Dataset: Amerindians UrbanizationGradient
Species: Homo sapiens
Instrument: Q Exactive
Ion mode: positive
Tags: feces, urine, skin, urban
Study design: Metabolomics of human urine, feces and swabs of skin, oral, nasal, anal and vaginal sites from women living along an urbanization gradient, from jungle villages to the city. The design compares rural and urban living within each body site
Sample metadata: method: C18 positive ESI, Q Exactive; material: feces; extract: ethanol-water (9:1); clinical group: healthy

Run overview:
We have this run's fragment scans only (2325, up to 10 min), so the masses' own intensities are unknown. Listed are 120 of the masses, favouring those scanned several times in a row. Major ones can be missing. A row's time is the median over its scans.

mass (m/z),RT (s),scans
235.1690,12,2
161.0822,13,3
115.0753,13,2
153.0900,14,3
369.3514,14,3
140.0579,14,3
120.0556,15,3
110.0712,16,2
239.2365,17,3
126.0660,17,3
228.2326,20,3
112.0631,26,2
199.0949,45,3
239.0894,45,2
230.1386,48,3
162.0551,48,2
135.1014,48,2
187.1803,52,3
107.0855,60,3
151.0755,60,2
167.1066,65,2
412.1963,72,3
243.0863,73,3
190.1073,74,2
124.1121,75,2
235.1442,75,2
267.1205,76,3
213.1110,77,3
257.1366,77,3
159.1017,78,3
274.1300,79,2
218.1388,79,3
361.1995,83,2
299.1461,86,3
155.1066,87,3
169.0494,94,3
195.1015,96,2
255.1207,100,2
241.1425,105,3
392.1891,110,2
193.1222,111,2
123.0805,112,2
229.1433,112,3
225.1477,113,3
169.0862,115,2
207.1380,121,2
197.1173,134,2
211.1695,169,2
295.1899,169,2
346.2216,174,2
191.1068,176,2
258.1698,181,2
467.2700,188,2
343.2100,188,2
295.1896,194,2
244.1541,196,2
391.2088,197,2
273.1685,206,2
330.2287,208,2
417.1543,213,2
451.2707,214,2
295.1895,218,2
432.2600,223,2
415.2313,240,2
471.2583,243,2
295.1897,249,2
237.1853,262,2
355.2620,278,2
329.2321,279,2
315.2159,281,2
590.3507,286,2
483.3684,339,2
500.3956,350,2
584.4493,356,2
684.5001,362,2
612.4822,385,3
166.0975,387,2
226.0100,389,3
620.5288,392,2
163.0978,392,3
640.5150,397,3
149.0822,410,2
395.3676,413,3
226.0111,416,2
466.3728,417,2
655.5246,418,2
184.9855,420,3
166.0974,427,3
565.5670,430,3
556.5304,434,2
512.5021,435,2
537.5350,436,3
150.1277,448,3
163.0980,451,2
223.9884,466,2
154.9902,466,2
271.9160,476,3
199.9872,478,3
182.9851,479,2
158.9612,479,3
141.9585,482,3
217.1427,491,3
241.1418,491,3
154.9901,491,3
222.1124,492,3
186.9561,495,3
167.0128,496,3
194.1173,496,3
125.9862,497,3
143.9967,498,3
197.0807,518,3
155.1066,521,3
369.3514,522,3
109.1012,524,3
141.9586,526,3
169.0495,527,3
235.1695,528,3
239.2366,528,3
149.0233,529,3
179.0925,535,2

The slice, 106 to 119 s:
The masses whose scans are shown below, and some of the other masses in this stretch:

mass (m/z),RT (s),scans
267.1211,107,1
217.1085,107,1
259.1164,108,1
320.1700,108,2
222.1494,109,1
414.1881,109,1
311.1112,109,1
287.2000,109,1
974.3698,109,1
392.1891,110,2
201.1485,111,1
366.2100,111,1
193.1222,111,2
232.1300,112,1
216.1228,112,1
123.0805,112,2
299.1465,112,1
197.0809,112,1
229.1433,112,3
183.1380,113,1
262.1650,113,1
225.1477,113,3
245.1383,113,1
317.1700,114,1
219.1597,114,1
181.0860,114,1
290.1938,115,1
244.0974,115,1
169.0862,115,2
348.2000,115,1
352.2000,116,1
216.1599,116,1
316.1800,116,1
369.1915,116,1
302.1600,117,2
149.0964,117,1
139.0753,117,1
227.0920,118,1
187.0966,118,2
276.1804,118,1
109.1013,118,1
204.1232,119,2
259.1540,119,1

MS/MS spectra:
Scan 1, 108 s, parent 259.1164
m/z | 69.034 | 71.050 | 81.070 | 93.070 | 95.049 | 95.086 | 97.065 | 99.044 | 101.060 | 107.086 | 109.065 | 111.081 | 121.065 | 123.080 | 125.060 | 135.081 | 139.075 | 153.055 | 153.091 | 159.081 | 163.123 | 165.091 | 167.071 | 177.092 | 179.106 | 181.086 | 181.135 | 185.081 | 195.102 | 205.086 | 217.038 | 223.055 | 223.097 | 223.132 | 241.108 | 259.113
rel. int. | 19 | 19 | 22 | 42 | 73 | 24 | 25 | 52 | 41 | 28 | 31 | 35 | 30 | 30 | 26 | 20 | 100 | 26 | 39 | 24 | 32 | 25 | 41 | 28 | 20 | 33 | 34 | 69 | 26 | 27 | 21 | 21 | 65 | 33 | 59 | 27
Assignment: Ion formula probably C12H19O6+. A better scan would help confirm this.
Assigned peaks:
m/z 241.108 C12H17O5+ loss of H2O
m/z 223.097 C12H15O4+ loss of 2 H2O
m/z 205.086 C12H13O3+ loss of 3 H2O
m/z 195.102 C11H15O3+ loss of CH2O2 + H2O
m/z 185.081 C9H13O4+ loss of C3H6O2
m/z 181.086 C10H13O3+ loss of C2H6O3
m/z 179.106 C11H15O2+ loss of CH4O4
m/z 177.092 C11H13O2+
m/z 167.071 C9H11O3+ loss of C3H8O3
m/z 165.091 C10H13O2+ loss of C2H6O4
m/z 159.081 C11H11O+
m/z 153.091 C9H13O2+ loss of C3H6O4
m/z 153.055 C8H9O3+ loss of C4H10O3
m/z 139.075 C8H11O2+ loss of C4H8O4
m/z 125.060 C7H9O2+ loss of C5H10O4
m/z 121.065 C8H9O+ loss of C4H10O5
m/z 111.081 C7H11O+ loss of C5H8O5
m/z 109.065 C7H9O+ loss of C5H10O5
m/z 107.086 C8H11+ loss of C4H8O6
m/z 101.060 C5H9O2+ loss of C7H10O4
m/z 99.044 C5H7O2+ loss of C7H12O4
m/z 97.065 C6H9O+ loss of C6H10O5
m/z 95.086 C7H11+ loss of C5H8O6
m/z 95.049 C6H7O+ loss of C6H12O5
m/z 93.070 C7H9+ loss of C5H10O6
m/z 81.070 C6H9+ loss of C6H10O6
m/z 71.050 C4H7O+ loss of C8H12O5
m/z 69.034 C4H5O+ loss of C8H14O5

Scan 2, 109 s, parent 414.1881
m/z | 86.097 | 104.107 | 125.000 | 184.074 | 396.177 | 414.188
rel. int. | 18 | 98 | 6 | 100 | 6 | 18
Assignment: A weak lead: LPC 8:1;O2, C16H32NO9P, [M+H]+.
Assigned peaks:
m/z 414.188 precursor
m/z 396.177 C16H31NO8P+ loss of H2O
m/z 184.074 C5H15NO4P+
m/z 125.000 C2H6O4P+
m/z 104.107 C5H14NO+
m/z 86.097 C5H12N+

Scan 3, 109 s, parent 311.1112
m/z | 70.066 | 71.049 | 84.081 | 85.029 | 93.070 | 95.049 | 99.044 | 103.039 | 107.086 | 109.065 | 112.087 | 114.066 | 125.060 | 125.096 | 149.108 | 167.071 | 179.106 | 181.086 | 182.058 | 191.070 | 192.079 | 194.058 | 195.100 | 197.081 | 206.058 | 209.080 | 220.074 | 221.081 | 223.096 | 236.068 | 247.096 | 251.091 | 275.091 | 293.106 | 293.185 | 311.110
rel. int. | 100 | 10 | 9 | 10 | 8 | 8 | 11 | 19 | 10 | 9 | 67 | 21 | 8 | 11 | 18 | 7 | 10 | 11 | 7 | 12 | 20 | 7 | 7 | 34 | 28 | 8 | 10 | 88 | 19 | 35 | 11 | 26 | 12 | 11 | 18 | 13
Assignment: Mass differences fit 2 H2O to 275.091, C2H4O2 to 251.091, CH2O2 + H2O to 247.096. Small ions: 125.060 C7H9O2+, 109.065 C7H9O+, 107.086 C8H11+, 103.039 C4H7O3+, 99.044 C5H7O2+, 93.070 C7H9+, 85.029 C4H5O2+, 84.081 C5H10N+, 71.049 C4H7O+, 70.066 C4H8N+. Often a marker: 70.066 (proline immonium); isomers are possible.

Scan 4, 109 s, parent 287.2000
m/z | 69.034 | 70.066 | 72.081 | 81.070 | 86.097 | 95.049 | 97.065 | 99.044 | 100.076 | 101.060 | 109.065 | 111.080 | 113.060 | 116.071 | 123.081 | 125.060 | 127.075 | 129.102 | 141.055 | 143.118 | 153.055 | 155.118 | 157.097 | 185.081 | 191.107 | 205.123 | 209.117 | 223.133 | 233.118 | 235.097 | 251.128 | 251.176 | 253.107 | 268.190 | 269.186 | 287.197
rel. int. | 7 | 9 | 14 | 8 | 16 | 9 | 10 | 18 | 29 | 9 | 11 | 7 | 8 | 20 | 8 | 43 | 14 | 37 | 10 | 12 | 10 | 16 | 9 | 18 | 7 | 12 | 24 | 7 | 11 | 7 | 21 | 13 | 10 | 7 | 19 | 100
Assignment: Small ions: 125.060 C7H9O2+, 113.060 C6H9O2+, 109.065 C7H9O+, 99.044 C5H7O2+, 86.097 C5H12N+, 81.070 C6H9+, 72.081 C4H10N+, 70.066 C4H8N+, 69.034 C4H5O+. Often a marker: 86.097 (leucine or isoleucine immonium), 70.066 (proline immonium); isomers are possible.

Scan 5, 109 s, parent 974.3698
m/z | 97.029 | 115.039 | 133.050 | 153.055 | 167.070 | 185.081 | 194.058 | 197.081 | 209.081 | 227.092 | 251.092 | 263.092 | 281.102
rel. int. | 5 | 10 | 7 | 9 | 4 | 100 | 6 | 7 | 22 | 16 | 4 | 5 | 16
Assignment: Ion formula probably C40H64NO26+.
Assigned peaks:
m/z 281.102 C14H17O6+
m/z 263.092 C14H15O5+
m/z 251.092 C13H15O5+
m/z 227.092 C11H15O5+
m/z 209.081 C11H13O4+
m/z 197.081 C10H13O4+
m/z 185.081 C9H13O4+
m/z 167.070 C9H11O3+
m/z 153.055 C8H9O3+
m/z 133.050 C5H9O4+
m/z 115.039 C5H7O3+
m/z 97.029 C5H5O2+

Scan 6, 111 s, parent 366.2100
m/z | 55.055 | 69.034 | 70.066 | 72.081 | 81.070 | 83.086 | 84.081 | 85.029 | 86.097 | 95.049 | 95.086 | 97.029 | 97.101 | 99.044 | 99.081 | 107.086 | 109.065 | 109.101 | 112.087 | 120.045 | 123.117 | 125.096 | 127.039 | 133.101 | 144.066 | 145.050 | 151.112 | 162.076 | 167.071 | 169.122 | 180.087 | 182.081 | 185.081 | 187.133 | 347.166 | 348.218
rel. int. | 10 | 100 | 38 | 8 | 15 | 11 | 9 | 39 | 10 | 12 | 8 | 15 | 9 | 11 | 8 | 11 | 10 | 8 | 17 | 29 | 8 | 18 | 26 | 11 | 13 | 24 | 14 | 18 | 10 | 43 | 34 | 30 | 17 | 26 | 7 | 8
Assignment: Ion formula probably C16H32NO8+. A better scan would help confirm this.
Assigned peaks:
m/z 187.133 C10H19O3+ loss of C6H13NO5
m/z 185.081 C9H13O4+
m/z 182.081 C9H12NO3+
m/z 180.087 C6H14NO5+ loss of C10H18O3
m/z 169.122 C10H17O2+ loss of C6H15NO6
m/z 167.071 C9H11O3+
m/z 162.076 C6H12NO4+
m/z 151.112 C10H15O+
m/z 145.050 C6H9O4+
m/z 127.039 C6H7O3+
m/z 123.117 C9H15+
m/z 109.101 C8H13+
m/z 109.065 C7H9O+
m/z 107.086 C8H11+
m/z 99.081 C6H11O+
m/z 99.044 C5H7O2+
m/z 97.101 C7H13+
m/z 97.029 C5H5O2+
m/z 95.086 C7H11+
m/z 95.049 C6H7O+
m/z 85.029 C4H5O2+
m/z 83.086 C6H11+
m/z 81.070 C6H9+
m/z 69.034 C4H5O+
m/z 55.055 C4H7+

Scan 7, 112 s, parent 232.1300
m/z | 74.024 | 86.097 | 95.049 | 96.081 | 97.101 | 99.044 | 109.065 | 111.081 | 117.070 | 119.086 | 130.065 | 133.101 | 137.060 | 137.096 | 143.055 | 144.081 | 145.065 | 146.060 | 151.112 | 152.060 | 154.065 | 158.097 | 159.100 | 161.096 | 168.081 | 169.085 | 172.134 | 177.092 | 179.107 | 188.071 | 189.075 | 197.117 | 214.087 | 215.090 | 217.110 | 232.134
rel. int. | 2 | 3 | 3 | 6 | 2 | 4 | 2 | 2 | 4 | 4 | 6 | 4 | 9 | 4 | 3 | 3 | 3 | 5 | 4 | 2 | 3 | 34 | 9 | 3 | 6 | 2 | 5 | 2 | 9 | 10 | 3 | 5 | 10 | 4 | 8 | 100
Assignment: Small ions: 151.112 C10H15O+, 137.096 C9H13O+, 119.086 C9H11+, 111.081 C7H11O+, 109.065 C7H9O+, 99.044 C5H7O2+, 97.101 C7H13+, 96.081 C6H10N+, 95.049 C6H7O+, 86.097 C5H12N+, 74.024 C2H4NO2+.

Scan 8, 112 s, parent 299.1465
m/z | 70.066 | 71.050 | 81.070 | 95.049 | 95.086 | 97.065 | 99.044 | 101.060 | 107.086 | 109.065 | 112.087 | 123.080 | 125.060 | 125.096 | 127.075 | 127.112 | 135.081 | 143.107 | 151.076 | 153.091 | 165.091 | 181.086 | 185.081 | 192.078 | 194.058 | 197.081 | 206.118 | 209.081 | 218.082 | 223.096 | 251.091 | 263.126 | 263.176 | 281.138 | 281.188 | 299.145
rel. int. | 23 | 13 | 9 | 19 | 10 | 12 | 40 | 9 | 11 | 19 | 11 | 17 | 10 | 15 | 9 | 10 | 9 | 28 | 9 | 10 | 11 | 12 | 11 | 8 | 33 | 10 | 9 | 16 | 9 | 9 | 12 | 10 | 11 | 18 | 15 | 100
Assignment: Mass differences fit 2 H2O to 263.126. Small ions: 127.112 C8H15O+, 112.087 C5H10N3+, 109.065 C7H9O+, 107.086 C8H11+, 101.060 C5H9O2+, 99.044 C5H7O2+, 97.065 C6H9O+, 95.086 C7H11+, 95.049 C6H7O+, 81.070 C6H9+, 71.050 C4H7O+, 70.066 C4H8N+. Often a marker: 70.066 (proline immonium); isomers are possible.

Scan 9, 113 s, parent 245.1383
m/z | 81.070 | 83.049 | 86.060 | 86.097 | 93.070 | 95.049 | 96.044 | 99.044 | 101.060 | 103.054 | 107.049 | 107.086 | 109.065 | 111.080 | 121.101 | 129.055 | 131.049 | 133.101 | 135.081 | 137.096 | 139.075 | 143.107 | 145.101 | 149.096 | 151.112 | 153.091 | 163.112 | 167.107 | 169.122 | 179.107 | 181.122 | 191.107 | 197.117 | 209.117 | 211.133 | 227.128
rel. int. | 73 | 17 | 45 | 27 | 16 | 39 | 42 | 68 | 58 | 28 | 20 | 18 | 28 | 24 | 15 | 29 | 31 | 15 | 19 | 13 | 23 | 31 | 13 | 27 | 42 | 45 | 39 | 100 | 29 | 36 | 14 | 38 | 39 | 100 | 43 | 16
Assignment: Mass differences fit H2O to 227.128, 2 H2O to 209.117, 3 H2O to 191.107, CH2O2 + H2O to 181.122. Small ions: 151.112 C10H15O+, 143.107 C8H15O2+, 109.065 C7H9O+, 107.086 C8H11+, 101.060 C5H9O2+, 95.049 C6H7O+, 93.070 C7H9+, 86.097 C5H12N+, 86.060 C4H8NO+, 83.049 C5H7O+, 81.070 C6H9+. Often a marker: 86.097 (leucine or isoleucine immonium); isomers are possible.

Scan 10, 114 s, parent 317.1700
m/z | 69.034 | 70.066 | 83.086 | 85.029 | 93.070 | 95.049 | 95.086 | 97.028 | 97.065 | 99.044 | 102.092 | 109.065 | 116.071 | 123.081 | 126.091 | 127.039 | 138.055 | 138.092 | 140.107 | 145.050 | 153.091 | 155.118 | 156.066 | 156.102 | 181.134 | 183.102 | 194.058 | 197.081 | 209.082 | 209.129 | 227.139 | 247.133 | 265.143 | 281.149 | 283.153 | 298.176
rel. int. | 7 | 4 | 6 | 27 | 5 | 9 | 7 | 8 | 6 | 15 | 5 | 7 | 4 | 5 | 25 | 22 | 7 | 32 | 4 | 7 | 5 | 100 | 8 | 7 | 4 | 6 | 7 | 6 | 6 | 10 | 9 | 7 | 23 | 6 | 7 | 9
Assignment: Ion C14H25N2O6+, likely [M+H]+ of C14H24N2O6; structure open.
Assigned peaks:
m/z 281.149 C14H21N2O4+ loss of 2 H2O
m/z 227.139 C11H19N2O3+ loss of C3H6O3
m/z 209.129 C11H17N2O2+ loss of C3H8O4
m/z 209.082 C11H13O4+
m/z 197.081 C10H13O4+ loss of C4H12N2O2
m/z 183.102 C10H15O3+ loss of C4H10N2O3
m/z 181.134 C10H17N2O+ loss of C4H8O5
m/z 156.102 C8H14NO2+ loss of C6H11NO4
m/z 156.066 C7H10NO3+ loss of C7H15NO3
m/z 155.118 C8H15N2O+ loss of C6H10O5
m/z 153.091 C9H13O2+ loss of C5H12N2O4
m/z 145.050 C6H9O4+ loss of C8H16N2O2
m/z 140.107 C8H14NO+ loss of C6H11NO5
m/z 138.092 C8H12NO+ loss of C6H13NO5
m/z 138.055 C7H8NO2+ loss of C7H17NO4
m/z 127.039 C6H7O3+ loss of C8H18N2O3
m/z 126.091 C7H12NO+ loss of C7H13NO5
m/z 116.071 C5H10NO2+
m/z 109.065 C7H9O+
m/z 102.092 C5H12NO+
m/z 99.044 C5H7O2+
m/z 97.065 C6H9O+
m/z 97.028 C5H5O2+
m/z 95.086 C7H11+
m/z 95.049 C6H7O+
m/z 93.070 C7H9+
m/z 85.029 C4H5O2+
m/z 83.086 C6H11+
m/z 70.066 C4H8N+
m/z 69.034 C4H5O+

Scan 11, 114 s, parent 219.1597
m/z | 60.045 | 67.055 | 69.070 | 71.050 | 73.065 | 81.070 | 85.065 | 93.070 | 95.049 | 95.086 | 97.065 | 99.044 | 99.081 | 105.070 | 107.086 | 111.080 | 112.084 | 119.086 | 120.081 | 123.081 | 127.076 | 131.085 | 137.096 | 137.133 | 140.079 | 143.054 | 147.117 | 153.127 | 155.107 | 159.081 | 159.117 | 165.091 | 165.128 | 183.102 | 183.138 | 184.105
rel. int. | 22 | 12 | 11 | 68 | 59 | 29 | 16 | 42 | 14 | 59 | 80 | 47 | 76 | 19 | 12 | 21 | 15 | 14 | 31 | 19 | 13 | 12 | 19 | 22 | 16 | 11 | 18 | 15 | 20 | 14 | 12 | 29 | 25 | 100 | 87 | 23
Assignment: Mass differences fit 2 H2O to 183.138, 3 H2O to 165.128. Small ions: 147.117 C11H15+, 120.081 C8H10N+, 99.081 C6H11O+, 85.065 C5H9O+, 73.065 C4H9O+, 71.050 C4H7O+, 69.070 C5H9+. Often a marker: 120.081 (phenylalanine immonium); isomers are possible.

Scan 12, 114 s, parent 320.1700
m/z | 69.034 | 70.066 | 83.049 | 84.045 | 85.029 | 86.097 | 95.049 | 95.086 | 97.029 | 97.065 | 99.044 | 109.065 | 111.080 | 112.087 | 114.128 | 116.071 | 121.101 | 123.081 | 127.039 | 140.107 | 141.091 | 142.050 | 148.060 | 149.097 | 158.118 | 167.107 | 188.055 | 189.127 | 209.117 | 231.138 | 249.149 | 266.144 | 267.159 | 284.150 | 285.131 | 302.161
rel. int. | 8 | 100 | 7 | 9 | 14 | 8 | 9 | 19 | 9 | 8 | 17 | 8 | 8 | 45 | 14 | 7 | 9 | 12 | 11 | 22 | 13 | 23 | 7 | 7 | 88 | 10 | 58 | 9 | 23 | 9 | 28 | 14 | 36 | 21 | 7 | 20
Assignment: The ion is C14H26NO7+.
Assigned peaks:
m/z 302.161 C14H24NO6+ loss of H2O
m/z 284.150 C14H22NO5+ loss of 2 H2O
m/z 209.117 C12H17O3+
m/z 189.127 C13H17O+
m/z 188.055 C7H10NO5+ loss of C7H16O2
m/z 167.107 C10H15O2+ loss of C4H11NO5
m/z 158.118 C8H16NO2+ loss of C6H10O5
m/z 148.060 C5H10NO4+ loss of C9H16O3
m/z 142.050 C6H8NO3+ loss of C8H18O4
m/z 141.091 C8H13O2+ loss of C6H13NO5
m/z 140.107 C8H14NO+ loss of C6H12O6
m/z 127.039 C6H7O3+ loss of C8H19NO4
m/z 116.071 C5H10NO2+
m/z 114.128 C7H16N+
m/z 111.080 C7H11O+
m/z 109.065 C7H9O+
m/z 99.044 C5H7O2+
m/z 97.065 C6H9O+
m/z 97.029 C5H5O2+
m/z 95.086 C7H11+
m/z 95.049 C6H7O+
m/z 86.097 C5H12N+
m/z 85.029 C4H5O2+
m/z 84.045 C4H6NO+
m/z 83.049 C5H7O+
m/z 70.066 C4H8N+
m/z 69.034 C4H5O+

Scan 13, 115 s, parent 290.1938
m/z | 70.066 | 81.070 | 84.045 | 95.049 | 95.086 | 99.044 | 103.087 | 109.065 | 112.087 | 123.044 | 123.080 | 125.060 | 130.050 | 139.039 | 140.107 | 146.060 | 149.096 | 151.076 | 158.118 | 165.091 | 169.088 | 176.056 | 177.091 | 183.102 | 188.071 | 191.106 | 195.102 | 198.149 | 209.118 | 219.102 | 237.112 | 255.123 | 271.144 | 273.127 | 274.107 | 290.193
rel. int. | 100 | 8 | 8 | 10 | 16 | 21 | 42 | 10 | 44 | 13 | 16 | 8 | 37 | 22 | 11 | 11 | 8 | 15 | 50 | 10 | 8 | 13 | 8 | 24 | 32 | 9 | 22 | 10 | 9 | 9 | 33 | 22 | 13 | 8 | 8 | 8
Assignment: Small ions: 103.087 C4H11N2O+, 95.086 C7H11+, 84.045 C4H6NO+, 81.070 C6H9+, 70.066 C4H8N+. Often a marker: 70.066 (proline immonium); isomers are possible.

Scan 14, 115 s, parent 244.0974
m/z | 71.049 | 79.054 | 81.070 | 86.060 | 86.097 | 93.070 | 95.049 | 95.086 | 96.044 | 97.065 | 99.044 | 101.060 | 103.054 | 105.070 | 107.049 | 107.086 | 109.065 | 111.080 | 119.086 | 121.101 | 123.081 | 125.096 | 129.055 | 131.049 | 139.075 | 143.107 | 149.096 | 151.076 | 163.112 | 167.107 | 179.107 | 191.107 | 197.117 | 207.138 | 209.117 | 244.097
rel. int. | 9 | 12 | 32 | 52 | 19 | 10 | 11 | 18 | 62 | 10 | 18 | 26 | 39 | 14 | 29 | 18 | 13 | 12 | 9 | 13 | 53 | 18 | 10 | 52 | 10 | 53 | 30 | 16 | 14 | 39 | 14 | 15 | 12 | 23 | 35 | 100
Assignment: Ion formula probably C14H14NO3+. A better scan would help confirm this.
Assigned peaks:
m/z 244.097 precursor
m/z 151.076 C9H11O2+ loss of C5H3NO
m/z 139.075 C8H11O2+ loss of C6H3NO
m/z 131.049 C9H7O+ loss of C5H7NO2
m/z 129.055 C6H9O3+ loss of C8H5N
m/z 119.086 C9H11+ loss of C5H3NO3
m/z 109.065 C7H9O+ loss of C7H5NO2
m/z 107.086 C8H11+ loss of C6H3NO3
m/z 107.049 C7H7O+ loss of C7H7NO2
m/z 105.070 C8H9+ loss of C6H5NO3
m/z 103.054 C8H7+ loss of C6H7NO3
m/z 101.060 C5H9O2+ loss of C9H5NO
m/z 99.044 C5H7O2+ loss of C9H7NO
m/z 97.065 C6H9O+ loss of C8H5NO2
m/z 96.044 C5H6NO+ loss of C9H8O2
m/z 95.049 C6H7O+ loss of C8H7NO2
m/z 93.070 C7H9+ loss of C7H5NO3
m/z 86.060 C4H8NO+ loss of C10H6O2
m/z 81.070 C6H9+ loss of C8H5NO3
m/z 79.054 C6H7+ loss of C8H7NO3
m/z 71.049 C4H7O+ loss of C10H7NO2

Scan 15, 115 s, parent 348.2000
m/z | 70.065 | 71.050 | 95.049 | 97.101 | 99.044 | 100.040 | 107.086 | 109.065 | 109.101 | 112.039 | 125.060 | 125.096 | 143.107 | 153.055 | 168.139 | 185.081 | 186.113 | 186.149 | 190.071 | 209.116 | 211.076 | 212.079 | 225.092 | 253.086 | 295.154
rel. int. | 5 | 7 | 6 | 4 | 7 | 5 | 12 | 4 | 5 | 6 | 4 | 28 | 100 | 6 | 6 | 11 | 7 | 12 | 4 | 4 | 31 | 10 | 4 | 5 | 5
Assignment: Small ions: 168.139 C10H18NO+, 143.107 C8H15O2+, 112.039 C5H6NO2+, 109.101 C8H13+, 107.086 C8H11+, 99.044 C5H7O2+, 95.049 C6H7O+, 71.050 C4H7O+.

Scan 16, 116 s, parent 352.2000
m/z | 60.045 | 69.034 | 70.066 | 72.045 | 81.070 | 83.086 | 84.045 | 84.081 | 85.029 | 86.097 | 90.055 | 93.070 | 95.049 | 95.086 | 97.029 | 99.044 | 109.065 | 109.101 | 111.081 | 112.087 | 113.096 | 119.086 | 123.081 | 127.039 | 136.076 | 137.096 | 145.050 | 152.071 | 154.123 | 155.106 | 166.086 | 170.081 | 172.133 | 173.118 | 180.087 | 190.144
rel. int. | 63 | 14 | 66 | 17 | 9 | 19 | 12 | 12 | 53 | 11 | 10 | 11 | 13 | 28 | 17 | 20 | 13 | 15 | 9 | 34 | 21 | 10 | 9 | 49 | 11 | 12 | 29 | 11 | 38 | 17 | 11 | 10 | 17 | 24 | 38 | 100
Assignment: Small ions: 173.118 C9H17O3+, 152.071 C8H10NO2+, 137.096 C9H13O+, 119.086 C9H11+, 112.087 C5H10N3+, 111.081 C7H11O+, 109.101 C8H13+, 109.065 C7H9O+, 97.029 C5H5O2+, 95.086 C7H11+, 95.049 C6H7O+, 93.070 C7H9+, 90.055 C3H8NO2+, 86.097 C5H12N+, 85.029 C4H5O2+, 84.081 C5H10N+, 84.045 C4H6NO+, 83.086 C6H11+, 81.070 C6H9+, 72.045 C3H6NO+, 70.066 C4H8N+, 69.034 C4H5O+, 60.045 C2H6NO+. Often a marker: 70.066 (proline immonium); isomers are possible.

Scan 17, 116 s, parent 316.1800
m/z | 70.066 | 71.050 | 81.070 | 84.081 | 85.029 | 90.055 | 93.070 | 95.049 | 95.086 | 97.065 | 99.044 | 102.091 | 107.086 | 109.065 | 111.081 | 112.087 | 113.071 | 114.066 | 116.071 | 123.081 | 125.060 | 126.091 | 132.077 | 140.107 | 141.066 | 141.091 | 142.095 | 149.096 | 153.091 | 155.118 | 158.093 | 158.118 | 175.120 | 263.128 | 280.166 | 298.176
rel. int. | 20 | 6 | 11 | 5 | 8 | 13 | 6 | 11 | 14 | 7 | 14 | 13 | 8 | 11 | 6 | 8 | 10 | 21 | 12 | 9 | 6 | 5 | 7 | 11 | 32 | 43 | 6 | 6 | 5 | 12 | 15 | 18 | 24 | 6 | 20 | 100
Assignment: Small ions: 158.118 C8H16NO2+, 141.066 C6H9N2O2+, 140.107 C8H14NO+, 126.091 C7H12NO+, 125.060 C7H9O2+, 116.071 C5H10NO2+, 113.071 C5H9N2O+, 111.081 C7H11O+, 109.065 C7H9O+, 107.086 C8H11+, 102.091 C5H12NO+, 99.044 C5H7O2+, 97.065 C6H9O+, 95.086 C7H11+, 95.049 C6H7O+, 93.070 C7H9+, 90.055 C3H8NO2+, 85.029 C4H5O2+, 84.081 C5H10N+, 81.070 C6H9+, 71.050 C4H7O+, 70.066 C4H8N+. Often a marker: 70.066 (proline immonium); isomers are possible.

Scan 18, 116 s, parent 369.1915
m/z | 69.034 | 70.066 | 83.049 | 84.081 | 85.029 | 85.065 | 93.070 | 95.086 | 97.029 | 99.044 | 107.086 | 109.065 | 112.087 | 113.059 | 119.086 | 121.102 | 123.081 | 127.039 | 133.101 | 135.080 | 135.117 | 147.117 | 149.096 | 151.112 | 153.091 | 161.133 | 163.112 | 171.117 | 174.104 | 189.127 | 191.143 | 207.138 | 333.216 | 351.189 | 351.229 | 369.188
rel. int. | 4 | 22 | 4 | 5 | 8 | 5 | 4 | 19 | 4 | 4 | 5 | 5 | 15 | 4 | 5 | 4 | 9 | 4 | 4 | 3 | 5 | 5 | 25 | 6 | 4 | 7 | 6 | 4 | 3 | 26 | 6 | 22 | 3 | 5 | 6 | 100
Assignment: Mass differences fit HCl to 333.216, C6H10O5 to 207.138, C6H12O6 to 189.127. Small ions: 171.117 C13H15+, 163.112 C11H15O+, 161.133 C12H17+, 147.117 C11H15+, 135.117 C10H15+, 119.086 C9H11+, 112.087 C5H10N3+, 109.065 C7H9O+, 107.086 C8H11+, 99.044 C5H7O2+, 97.029 C5H5O2+, 95.086 C7H11+, 93.070 C7H9+, 85.065 C5H9O+, 85.029 C4H5O2+, 84.081 C5H10N+, 83.049 C5H7O+, 70.066 C4H8N+, 69.034 C4H5O+. Often a marker: 84.081 (lysine or pipecolate immonium), 70.066 (proline immonium); isomers are possible. Candidate ion formulas, none certain: C20H25N4O3+, score 0.29.

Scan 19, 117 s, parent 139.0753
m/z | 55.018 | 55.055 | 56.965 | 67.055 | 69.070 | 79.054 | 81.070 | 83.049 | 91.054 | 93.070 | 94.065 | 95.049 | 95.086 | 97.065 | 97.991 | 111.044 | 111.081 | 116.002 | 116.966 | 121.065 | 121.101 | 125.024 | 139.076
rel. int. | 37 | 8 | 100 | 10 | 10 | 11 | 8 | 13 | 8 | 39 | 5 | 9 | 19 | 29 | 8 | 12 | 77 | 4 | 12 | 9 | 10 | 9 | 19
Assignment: The ion is C8H11O2+.
Assigned peaks:
m/z 139.076 precursor
m/z 121.065 C8H9O+ loss of H2O
m/z 111.081 C7H11O+ loss of CO
m/z 111.044 C6H7O2+ loss of C2H4
m/z 97.065 C6H9O+ loss of C2H2O
m/z 95.086 C7H11+ loss of CO2
m/z 95.049 C6H7O+ loss of C2H4O
m/z 93.070 C7H9+ loss of CH2O2
m/z 91.054 C7H7+ loss of CH4O2
m/z 83.049 C5H7O+ loss of C3H4O
m/z 81.070 C6H9+ loss of C2H2O2
m/z 79.054 C6H7+ loss of C2H4O2
m/z 69.070 C5H9+ loss of C3H2O2
m/z 67.055 C5H7+ loss of C3H4O2
m/z 55.055 C4H7+ loss of C4H4O2
m/z 55.018 C3H3O+ loss of C5H8O

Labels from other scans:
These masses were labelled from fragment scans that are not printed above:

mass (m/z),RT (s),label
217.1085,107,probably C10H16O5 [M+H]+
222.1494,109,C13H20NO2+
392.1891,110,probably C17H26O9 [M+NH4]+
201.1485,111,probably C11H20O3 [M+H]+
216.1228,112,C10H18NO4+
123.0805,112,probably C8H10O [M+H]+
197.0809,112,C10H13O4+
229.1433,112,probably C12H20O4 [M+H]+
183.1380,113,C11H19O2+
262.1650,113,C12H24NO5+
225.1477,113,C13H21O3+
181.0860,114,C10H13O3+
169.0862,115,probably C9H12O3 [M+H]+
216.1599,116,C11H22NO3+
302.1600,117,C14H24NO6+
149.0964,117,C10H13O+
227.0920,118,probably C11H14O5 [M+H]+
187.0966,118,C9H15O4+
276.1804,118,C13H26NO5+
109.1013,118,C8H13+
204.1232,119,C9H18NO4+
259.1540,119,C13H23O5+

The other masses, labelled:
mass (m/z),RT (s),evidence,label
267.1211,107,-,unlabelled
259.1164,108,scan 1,tentatively C12H19O6+
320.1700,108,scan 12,C14H26NO7+
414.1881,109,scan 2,"tentatively LPC 8:1;O2, C16H32NO9P [M+H]+"
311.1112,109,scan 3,unlabelled
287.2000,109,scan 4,unlabelled
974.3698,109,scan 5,tentatively C40H64NO26+
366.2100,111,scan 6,tentatively C16H32NO8+
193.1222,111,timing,probably [M+H-2H2O]+ of the molecule that gives 229.1433 (C12H20O4)
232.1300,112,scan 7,unlabelled
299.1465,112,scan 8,unlabelled
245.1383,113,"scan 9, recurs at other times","unlabelled (perhaps background, or a peak's tail)"
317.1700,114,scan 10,probably C14H24N2O6 [M+H]+
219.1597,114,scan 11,unlabelled
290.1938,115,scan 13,unlabelled
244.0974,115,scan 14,tentatively C14H14NO3+
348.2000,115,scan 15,unlabelled
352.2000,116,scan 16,unlabelled
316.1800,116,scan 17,unlabelled
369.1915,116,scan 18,unlabelled
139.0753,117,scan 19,C8H11O2+

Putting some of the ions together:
- At 112 s, 2 masses probably come from one molecule, C12H20O4: 229.1433 [M+H]+ and 193.1222 [M+H-2H2O]+.